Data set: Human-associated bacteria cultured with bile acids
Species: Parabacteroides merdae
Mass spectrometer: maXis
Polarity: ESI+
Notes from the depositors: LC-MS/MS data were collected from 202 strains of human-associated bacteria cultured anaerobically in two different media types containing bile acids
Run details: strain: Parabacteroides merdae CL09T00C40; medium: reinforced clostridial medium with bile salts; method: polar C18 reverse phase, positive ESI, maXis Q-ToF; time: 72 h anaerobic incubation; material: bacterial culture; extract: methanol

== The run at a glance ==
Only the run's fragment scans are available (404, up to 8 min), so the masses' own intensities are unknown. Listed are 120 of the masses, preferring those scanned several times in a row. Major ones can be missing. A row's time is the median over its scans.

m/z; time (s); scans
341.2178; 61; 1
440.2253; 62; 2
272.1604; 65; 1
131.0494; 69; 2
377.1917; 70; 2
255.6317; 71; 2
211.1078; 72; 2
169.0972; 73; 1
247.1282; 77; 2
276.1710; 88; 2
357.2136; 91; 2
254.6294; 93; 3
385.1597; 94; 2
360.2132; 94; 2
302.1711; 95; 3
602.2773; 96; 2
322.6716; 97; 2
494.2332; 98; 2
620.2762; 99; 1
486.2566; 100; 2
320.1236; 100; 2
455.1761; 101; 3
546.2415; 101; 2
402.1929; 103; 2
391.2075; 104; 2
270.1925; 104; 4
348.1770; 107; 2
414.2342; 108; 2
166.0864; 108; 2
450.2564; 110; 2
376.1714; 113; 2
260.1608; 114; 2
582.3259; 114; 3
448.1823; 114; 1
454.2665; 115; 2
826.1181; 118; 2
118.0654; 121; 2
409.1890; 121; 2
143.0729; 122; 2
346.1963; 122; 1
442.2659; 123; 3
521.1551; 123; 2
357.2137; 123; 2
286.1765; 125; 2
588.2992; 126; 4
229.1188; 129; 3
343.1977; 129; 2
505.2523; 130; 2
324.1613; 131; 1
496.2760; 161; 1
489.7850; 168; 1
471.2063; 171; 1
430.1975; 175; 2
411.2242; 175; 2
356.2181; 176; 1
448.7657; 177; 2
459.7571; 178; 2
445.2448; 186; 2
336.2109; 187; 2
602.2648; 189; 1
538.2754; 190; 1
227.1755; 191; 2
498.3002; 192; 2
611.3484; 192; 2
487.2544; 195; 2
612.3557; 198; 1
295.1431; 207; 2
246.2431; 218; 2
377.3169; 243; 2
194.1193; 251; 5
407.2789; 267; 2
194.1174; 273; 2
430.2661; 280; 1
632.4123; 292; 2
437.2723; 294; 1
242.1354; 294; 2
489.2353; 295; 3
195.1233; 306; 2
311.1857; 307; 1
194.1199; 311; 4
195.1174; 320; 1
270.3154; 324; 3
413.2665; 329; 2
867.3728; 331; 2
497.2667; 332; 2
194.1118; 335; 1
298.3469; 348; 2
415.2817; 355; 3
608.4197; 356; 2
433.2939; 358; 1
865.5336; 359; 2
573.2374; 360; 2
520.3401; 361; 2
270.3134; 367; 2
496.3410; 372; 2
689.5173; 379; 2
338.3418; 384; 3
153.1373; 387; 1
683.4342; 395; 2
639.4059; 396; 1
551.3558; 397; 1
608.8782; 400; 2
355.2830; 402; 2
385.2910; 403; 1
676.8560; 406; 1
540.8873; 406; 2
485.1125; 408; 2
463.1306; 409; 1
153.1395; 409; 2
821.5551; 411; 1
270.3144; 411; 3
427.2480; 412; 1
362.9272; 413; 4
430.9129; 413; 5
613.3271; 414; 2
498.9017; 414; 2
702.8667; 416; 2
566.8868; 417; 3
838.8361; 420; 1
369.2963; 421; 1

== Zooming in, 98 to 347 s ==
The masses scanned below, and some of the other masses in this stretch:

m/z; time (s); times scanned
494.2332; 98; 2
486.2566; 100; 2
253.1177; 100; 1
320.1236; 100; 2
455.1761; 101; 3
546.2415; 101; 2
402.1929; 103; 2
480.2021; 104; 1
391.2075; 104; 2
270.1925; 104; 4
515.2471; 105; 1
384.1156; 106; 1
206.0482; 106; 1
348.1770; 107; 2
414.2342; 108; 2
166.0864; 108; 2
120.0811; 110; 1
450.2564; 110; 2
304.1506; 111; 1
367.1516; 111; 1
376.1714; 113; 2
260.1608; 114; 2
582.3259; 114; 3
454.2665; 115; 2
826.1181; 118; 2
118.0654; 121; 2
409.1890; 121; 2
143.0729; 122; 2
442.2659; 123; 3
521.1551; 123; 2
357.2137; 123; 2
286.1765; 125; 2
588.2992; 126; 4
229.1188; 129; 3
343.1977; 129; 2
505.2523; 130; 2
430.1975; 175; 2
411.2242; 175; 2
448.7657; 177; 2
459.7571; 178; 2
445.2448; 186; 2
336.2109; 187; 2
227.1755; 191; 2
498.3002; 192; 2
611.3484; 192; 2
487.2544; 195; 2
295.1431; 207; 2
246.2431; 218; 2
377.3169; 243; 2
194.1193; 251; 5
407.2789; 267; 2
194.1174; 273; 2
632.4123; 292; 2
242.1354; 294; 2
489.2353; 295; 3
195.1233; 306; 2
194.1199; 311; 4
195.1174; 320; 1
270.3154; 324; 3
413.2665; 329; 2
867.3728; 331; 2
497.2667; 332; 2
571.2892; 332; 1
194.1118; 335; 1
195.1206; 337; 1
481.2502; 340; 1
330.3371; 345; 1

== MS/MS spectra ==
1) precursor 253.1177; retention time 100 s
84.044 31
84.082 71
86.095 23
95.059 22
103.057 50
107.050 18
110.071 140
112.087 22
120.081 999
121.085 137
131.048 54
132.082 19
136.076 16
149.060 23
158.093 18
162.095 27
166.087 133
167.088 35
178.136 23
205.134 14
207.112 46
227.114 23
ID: Tentatively Ser-phe, NC(CO)C(=O)NC(Cc1ccccc1)C(=O)O or a related isomer (C12H16N2O4, [M+H]+). Estimated probability 0.66. Likely class: Carboxylic acids and derivatives.
Fragment ions:
- 84.082 = C5H10N+
- 120.081 = C8H10N+
- 131.048 = C9H7O+
- 166.087 = C9H12NO2+ loss of C3H5NO2
- 207.112 = C11H15N2O2+ loss of CH2O2

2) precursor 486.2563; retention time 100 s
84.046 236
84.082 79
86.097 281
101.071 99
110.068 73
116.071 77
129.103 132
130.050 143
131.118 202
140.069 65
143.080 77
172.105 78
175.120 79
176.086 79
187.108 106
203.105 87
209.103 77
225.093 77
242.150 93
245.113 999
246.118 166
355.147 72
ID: Ion formula probably C21H36N5O8+. Estimated probability 0.71.
Fragment ions:
- 84.082 = C5H10N+
- 86.097 = C5H12N+
- 101.071 = C4H9N2O+
- 116.071 = C5H10NO2+
- 130.050 = C5H8NO3+
- 131.118 = C6H15N2O+
- 187.108 = C8H15N2O3+
- 242.150 = C11H20N3O3+
- 245.113 = C10H17N2O5+
Candidates for C21H35N5O8 [M+H]+, with the chance of each:
- CC(C)CC(N)C(=O)NC(CCC(N)=O)C(=O)N1CCCC1C(=O)NC(CCC(=O)O)C(=O)O (in silico) (0.04)
- CCC(C)C(N)C(=O)NC(CCC(N)=O)C(=O)NC(CCC(=O)O)C(=O)N1CCCC1C(=O)O (in silico) (0.03)
- CC(C)CC(N)C(=O)NC(CCC(N)=O)C(=O)NC(CCC(=O)O)C(=O)N1CCCC1C(=O)O (in silico) (0.03)
- other (0.90)

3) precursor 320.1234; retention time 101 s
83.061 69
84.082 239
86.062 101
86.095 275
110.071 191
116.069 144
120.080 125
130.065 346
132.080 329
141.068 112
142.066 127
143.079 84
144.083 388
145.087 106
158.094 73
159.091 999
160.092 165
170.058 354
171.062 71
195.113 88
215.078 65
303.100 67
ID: [M+H]+ of C15H17N3O5; probably Tryptophyl-Aspartate, NC(Cc1c[nH]c2ccccc12)C(=O)NC(CC(=O)O)C(=O)O or a near isomer. Estimated probability 0.72. Likely class: Carboxylic acids and derivatives.
Fragment ions:
- 83.061 = C4H7N2+
- 86.095 = C5H12N+
- 110.071 = C5H8N3+
- 120.080 = C8H10N+
- 130.065 = C9H8N+
- 142.066 = C10H8N+
- 159.091 = C10H11N2+
- 170.058 = C8H10O4+•
- 195.113 = C10H15N2O2+

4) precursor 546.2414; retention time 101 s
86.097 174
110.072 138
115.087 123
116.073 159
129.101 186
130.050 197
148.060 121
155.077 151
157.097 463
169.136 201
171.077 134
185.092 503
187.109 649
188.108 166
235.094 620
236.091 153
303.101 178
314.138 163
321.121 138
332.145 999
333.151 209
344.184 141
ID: Ion formula probably C22H36N5O11+. Estimated probability 0.55.
Fragment ions:
- 86.097 = C5H12N+
- 115.087 = C5H11N2O+
- 130.050 = C5H8NO3+
- 148.060 = C5H10NO4+
- 157.097 = C7H13N2O2+
- 171.077 = C7H11N2O3+
- 185.092 = C8H13N2O3+
- 187.109 = C11H13N3+•
- 188.108 = C12H14NO+
- 235.094 = C8H15N2O6+
- 236.091 = C12H14NO4+
- 332.145 = C13H22N3O7+

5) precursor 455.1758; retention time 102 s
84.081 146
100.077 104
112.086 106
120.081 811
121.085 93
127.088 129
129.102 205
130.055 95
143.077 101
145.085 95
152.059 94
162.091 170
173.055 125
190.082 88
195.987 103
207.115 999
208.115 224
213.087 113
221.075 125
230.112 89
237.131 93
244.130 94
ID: Small ions: 173.055 C6H9N2O4+, 120.081 C8H10N+, 112.086 C5H10N3+, 84.081 C5H10N+. Often a marker: 120.081 (phenylalanine immonium); isomers are possible. No confident formula. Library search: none.

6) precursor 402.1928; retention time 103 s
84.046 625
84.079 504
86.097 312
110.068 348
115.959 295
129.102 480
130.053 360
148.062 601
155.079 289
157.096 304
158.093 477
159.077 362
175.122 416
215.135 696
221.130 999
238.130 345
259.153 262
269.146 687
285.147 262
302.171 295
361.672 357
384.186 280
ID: Small ions: 86.097 C5H12N+. Often a marker: 86.097 (leucine or isoleucine immonium); isomers are possible. No confident formula. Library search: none.

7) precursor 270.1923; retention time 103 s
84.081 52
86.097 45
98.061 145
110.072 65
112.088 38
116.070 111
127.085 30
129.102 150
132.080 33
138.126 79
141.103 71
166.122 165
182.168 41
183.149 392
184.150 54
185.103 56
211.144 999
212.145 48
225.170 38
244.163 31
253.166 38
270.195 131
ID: Tentatively cyclo(L-Leu-Arg), CC(C)CC1NC(=O)C(CCCNC(=N)N)NC1=O or a related isomer (C12H23N5O2, [M+H]+). Estimated probability 0.51. Likely class: Carboxylic acids and derivatives.
Fragment ions:
- 84.081 = C5H10N+
- 86.097 = C5H12N+
- 98.061 = C5H8NO+
- 110.072 = C5H8N3+
- 116.070 = C5H10NO2+
- 129.102 = C6H13N2O+
- 141.103 = C7H13N2O+
- 166.122 = C10H16NO+
- 183.149 = C10H19N2O+ loss of C2H5N3O
- 185.103 = C7H13N4O2+ loss of C5H11N
- 211.144 = C11H19N2O2+ loss of CH5N3
- 270.195 = C12H24N5O2+ (precursor)
Candidates for C12H23N5O2 [M+H]+, with the chance of each:
- cyclo(L-Leu-Arg), CC(C)CC1NC(=O)C(CCCNC(=N)N)NC1=O (0.43)
- CCC(C)C1NC(=O)C(CCCNC(=N)N)NC1=O (in silico) (0.06)
- other (0.51)

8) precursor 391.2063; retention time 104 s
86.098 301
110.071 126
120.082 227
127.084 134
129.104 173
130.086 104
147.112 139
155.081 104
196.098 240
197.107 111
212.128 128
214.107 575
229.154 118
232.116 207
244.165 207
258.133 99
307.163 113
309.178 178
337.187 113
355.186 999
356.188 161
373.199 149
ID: Ion C17H31N2O8+, likely [M+H]+ of C17H30N2O8; structure open. This scan alone may not settle the call. Estimated probability 0.75.
Fragment ions:
- 120.082 = C8H10N+
- 130.086 = C6H12NO2+
- 147.112 = C6H15N2O2+
- 155.081 = C7H11N2O2+
- 196.098 = C10H14NO3+
- 197.107 = C13H13N2+
- 212.128 = C11H18NO3+
- 214.107 = C10H16NO4+
- 229.154 = C11H21N2O3+
- 258.133 = C12H20NO5+
- 337.187 = C15H29O8+ loss of C2H2N2
- 355.186 = C17H27N2O6+ loss of 2 H2O
- 373.199 = C17H29N2O7+ loss of H2O

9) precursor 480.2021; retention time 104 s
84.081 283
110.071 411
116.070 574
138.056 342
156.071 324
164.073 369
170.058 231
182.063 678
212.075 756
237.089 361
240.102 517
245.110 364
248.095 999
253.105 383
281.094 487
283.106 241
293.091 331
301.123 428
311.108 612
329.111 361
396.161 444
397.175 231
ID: Small ions: 116.070 C5H10NO2+, 84.081 C5H10N+. Often a marker: 84.081 (lysine or pipecolate immonium); isomers are possible. No confident formula. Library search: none.

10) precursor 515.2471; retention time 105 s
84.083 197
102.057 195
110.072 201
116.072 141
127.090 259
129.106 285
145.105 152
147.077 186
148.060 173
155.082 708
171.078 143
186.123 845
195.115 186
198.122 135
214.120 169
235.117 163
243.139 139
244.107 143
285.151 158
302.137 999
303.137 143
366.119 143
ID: Ion C21H35N6O9+, likely [M+H]+ of C21H34N6O9; structure open. Estimated probability 0.83. Likely class: Carboxylic acids and derivatives. This scan alone may not settle the call.
Fragment ions:
- 116.072 = C5H10NO2+
- 147.077 = C5H11N2O3+
- 148.060 = C5H10NO4+
- 155.082 = C7H11N2O2+
- 186.123 = C8H16N3O2+
- 198.122 = C7H14N6O+•
- 235.117 = C10H19O6+
- 243.139 = C16H19O2+
- 244.107 = C13H14N3O2+
- 285.151 = C7H21N6O6+
- 366.119 = C17H20NO8+
Candidates for C21H34N6O9 [M+H]+, with the chance of each:
- CC(C)C(NC(=O)C(N)CC(N)=O)C(=O)N1CCCC1C(=O)NCC(=O)NC(CCC(=O)O)C(=O)O (in silico) (0.17)
- other (0.83)

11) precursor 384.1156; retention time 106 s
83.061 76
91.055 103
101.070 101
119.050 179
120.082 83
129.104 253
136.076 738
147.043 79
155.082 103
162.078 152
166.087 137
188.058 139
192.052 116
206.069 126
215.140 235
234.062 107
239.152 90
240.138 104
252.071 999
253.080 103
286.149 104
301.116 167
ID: [M+H]+ of C14H17N5O8, probably S-N6-succinyladenosine, O=C(O)CC(Nc1ncnc2c1ncn2C1OC(CO)C(O)C1O)C(=O)O. Estimated probability 0.78. Likely class: Purine nucleosides.
Fragment ions:
- 83.061 = C4H7N2+
- 91.055 = C7H7+
- 101.070 = C4H9N2O+
- 136.076 = C8H10NO+
- 147.043 = C9H7O2+
- 155.082 = C7H11N2O2+
- 162.078 = C7H8N5+
- 188.058 = C10H8N2O2+•
- 192.052 = C7H6N5O2+
- 206.069 = C10H10N2O3+•
- 301.116 = C11H17N4O6+ loss of C3HNO2
Candidates for C14H17N5O8 [M+H]+, with the chance of each:
- S-N6-succinyladenosine, O=C(O)CC(Nc1ncnc2c1ncn2C1OC(CO)C(O)C1O)C(=O)O (0.78)
- other (0.22)

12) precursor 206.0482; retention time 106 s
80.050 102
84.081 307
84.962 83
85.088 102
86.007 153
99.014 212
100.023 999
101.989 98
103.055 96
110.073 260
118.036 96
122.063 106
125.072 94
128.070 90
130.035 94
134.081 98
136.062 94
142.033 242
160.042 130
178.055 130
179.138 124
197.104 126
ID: Ion C7H12NO4S+, likely [M+H]+ of C7H11NO4S; structure open.

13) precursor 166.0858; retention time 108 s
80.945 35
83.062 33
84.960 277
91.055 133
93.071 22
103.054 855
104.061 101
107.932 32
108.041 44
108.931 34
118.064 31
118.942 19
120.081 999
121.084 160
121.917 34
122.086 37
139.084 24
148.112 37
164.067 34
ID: [M+H]+ of C9H11NO2, probably Phenylalanine, NC(Cc1ccccc1)C(=O)O. This scan alone may not settle the call. Estimated probability 0.77.
Fragment ions:
- 103.054 = C8H7+ loss of CH5NO2
- 120.081 = C8H10N+ phenylalanine immonium
Candidates for C9H11NO2 [M+H]+, with the chance of each:
- Phenylalanine, NC(Cc1ccccc1)C(=O)O (0.77)
- other (0.23)

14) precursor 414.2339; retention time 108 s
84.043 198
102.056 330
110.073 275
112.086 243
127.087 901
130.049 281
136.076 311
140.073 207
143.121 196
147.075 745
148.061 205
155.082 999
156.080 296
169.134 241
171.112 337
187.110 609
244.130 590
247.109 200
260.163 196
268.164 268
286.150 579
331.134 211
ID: Ion formula probably C18H32N5O6+. This scan alone may not settle the call. Estimated probability 0.73.
Fragment ions:
- 102.056 = C4H8NO2+
- 112.086 = C5H10N3+
- 127.087 = C6H11N2O+
- 130.049 = C5H8NO3+
- 136.076 = C8H10NO+
- 148.061 = C6H6N5+
- 155.082 = C7H11N2O2+
- 169.134 = C9H17N2O+
- 171.112 = C8H15N2O2+
- 187.110 = C11H13N3+•
- 244.130 = C10H18N3O4+
- 268.164 = C13H22N3O3+
- 286.150 = C11H20N5O4+
Candidates for C18H31N5O6 [M+H]+, with the chance of each:
- CC(C)CC(NC(=O)CNC(=O)C1CCCN1)C(=O)NC(CCC(N)=O)C(=O)O (0.14)
- other (0.86)

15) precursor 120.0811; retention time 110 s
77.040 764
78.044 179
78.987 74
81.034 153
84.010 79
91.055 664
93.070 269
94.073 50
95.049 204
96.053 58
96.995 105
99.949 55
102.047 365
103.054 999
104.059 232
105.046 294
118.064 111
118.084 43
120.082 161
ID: The ion is C8H10N+. This scan alone may not settle the call. Estimated probability 0.98.
Fragment ions:
- 91.055 = C7H7+ loss of CH3N
- 93.070 = C7H9+ loss of HCN
- 102.047 = C8H6+•
- 103.054 = C8H7+ loss of NH3
- 120.082 = C8H10N+ (precursor)

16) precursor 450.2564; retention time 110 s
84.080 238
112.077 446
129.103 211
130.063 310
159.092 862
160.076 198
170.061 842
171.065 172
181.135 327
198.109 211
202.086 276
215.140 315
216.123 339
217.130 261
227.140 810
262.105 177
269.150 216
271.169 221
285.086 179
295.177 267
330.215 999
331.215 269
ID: Small ions: 159.092 C10H11N2+, 129.103 C6H13N2O+, 84.080 C5H10N+. Often a marker: 159.092 (tryptophan immonium), 84.080 (lysine or pipecolate immonium); isomers are possible. No confident formula. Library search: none.

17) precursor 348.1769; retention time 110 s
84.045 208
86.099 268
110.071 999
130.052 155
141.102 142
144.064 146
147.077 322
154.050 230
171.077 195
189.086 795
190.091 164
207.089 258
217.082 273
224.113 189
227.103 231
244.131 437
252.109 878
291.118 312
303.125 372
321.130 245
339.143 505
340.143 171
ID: Ion formula probably C14H26N3O7+. This scan alone may not settle the call. Estimated probability 0.76.
Fragment ions:
- 84.045 = C4H6NO+
- 110.071 = C5H8N3+
- 130.052 = C8H6N2+•
- 141.102 = C7H13N2O+
- 147.077 = C5H11N2O3+
- 154.050 = C7H8NO3+
- 171.077 = C7H11N2O3+
- 189.086 = C7H13N2O4+
- 207.089 = C11H13NO3+•
- 217.082 = C8H13N2O5+
- 224.113 = C8H18NO6+
- 227.103 = C10H15N2O4+
- 252.109 = C9H18NO7+ loss of C5H8N2
- 291.118 = C11H19N2O7+ loss of C3H7N

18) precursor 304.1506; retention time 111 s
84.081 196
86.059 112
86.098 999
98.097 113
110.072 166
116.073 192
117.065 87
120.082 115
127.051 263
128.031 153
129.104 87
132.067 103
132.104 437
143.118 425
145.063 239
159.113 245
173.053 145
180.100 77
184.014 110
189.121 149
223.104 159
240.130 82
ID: Ion C12H22N3O6+, likely [M+H]+ of C12H21N3O6; structure open.

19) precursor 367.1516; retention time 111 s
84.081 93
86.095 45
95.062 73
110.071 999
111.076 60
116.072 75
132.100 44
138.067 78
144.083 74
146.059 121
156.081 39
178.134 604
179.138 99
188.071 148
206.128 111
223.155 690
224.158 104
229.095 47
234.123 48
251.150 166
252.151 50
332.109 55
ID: The ion is C17H23N2O7+. Estimated probability 0.98.
Fragment ions:
- 84.081 = C5H10N+
- 86.095 = C5H12N+
- 146.059 = C9H8NO+
- 178.134 = C12H18O+•
- 188.071 = C11H10NO2+
- 223.155 = C13H21NO2+•
- 251.150 = C14H21NO3+•

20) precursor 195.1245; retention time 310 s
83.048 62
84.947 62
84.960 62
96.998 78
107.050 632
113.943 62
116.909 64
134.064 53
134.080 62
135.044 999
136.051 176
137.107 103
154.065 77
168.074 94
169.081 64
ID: Losses from the precursor: C3H9N to 136.051. Small ions: 137.107 C8H13N2+. No confident formula. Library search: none.

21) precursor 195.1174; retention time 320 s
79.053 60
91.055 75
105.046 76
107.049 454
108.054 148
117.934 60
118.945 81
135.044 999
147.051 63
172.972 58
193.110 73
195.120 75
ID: Small ions: 91.055 C7H7+, 79.053 C6H7+. No confident formula. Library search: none.

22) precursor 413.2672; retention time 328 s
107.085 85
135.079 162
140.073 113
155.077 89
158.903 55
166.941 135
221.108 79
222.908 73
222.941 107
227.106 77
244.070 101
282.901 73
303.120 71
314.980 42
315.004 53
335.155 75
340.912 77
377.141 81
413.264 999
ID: Ion formula probably C24H38NaO4+. This scan alone may not settle the call.

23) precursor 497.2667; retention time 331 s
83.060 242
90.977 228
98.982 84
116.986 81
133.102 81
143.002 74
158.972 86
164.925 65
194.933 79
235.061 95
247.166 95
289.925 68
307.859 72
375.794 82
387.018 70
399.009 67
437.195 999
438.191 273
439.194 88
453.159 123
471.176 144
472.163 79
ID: Small ions: 133.102 C10H13+, 83.060 C4H7N2+. No confident formula. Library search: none.

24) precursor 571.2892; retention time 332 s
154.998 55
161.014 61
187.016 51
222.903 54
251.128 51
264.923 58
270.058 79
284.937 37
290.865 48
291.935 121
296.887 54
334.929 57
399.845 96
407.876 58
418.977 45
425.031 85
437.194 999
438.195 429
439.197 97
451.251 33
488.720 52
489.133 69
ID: Ion formula probably C32H43O9+. This scan alone may not settle the call. Estimated probability 0.71.
Fragment ions:
- 251.128 = C14H19O4+
- 437.194 = C26H29O6+

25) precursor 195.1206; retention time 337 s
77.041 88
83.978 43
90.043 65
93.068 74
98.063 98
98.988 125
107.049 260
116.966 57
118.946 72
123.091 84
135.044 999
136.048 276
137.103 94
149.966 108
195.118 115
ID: The ion is C11H16NO2+. What was isolated is the M+1 isotope of that ion. Estimated probability 0.96.

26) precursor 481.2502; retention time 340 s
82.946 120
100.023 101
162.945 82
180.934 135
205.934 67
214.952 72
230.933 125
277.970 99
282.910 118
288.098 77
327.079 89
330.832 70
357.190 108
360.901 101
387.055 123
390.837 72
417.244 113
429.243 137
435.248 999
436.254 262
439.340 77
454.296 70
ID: Ranked ion formulas (unconfirmed): C28H37N2O3S+, score 0.12. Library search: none.

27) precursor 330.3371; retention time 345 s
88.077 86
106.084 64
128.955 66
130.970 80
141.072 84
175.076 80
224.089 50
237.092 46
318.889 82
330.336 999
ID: Ion formula probably C20H44NO2+.

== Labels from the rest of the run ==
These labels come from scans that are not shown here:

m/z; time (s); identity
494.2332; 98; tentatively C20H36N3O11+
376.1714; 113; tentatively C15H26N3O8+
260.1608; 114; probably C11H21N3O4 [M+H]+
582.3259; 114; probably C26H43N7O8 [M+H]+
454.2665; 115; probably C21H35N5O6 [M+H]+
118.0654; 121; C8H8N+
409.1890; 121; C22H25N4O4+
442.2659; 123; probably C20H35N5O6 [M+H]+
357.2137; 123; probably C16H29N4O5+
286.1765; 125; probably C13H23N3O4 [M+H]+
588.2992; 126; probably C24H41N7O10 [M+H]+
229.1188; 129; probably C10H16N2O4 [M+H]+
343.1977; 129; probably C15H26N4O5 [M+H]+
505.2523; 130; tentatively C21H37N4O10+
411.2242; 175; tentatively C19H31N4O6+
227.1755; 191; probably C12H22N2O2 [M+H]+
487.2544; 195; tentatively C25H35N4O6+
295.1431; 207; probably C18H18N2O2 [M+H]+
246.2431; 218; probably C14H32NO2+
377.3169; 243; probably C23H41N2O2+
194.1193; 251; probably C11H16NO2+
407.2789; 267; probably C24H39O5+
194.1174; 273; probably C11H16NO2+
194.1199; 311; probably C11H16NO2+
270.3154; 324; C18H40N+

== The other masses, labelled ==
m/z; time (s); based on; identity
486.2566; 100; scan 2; tentatively C21H36N5O8+
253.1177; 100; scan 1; tentatively Ser-phe or an isomer, C12H16N2O4 [M+H]+
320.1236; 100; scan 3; likely Tryptophyl-Aspartate or an isomer, C15H17N3O5 [M+H]+
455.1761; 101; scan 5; unlabelled
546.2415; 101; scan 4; tentatively C22H36N5O11+
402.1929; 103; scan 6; unlabelled
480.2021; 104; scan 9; unlabelled
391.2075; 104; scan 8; probably C17H30N2O8 [M+H]+
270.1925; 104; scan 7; tentatively cyclo(L-Leu-Arg) or an isomer, C12H23N5O2 [M+H]+
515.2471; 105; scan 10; probably C21H34N6O9 [M+H]+
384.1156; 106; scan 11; likely S-N6-succinyladenosine, C14H17N5O8 [M+H]+
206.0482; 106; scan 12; probably C7H11NO4S [M+H]+
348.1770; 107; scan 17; tentatively C14H26N3O7+
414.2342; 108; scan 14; tentatively C18H32N5O6+
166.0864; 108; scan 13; likely Phenylalanine, C9H11NO2 [M+H]+
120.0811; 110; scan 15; probably C8H10N+
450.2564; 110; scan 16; unlabelled
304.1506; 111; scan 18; probably C12H21N3O6 [M+H]+
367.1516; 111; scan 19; C17H23N2O7+
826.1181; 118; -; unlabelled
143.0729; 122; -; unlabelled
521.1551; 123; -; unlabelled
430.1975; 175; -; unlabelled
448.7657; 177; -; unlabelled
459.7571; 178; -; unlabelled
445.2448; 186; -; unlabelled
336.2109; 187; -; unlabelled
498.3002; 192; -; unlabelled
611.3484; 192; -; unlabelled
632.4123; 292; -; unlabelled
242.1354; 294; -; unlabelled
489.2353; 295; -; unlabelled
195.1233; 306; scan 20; unlabelled
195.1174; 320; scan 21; unlabelled
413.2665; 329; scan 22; tentatively C24H38NaO4+
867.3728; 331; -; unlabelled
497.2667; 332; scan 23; unlabelled
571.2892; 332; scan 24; tentatively C32H43O9+
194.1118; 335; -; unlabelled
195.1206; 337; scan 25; perhaps an isotope peak of C11H16NO2+
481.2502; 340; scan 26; unlabelled
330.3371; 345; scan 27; tentatively C20H44NO2+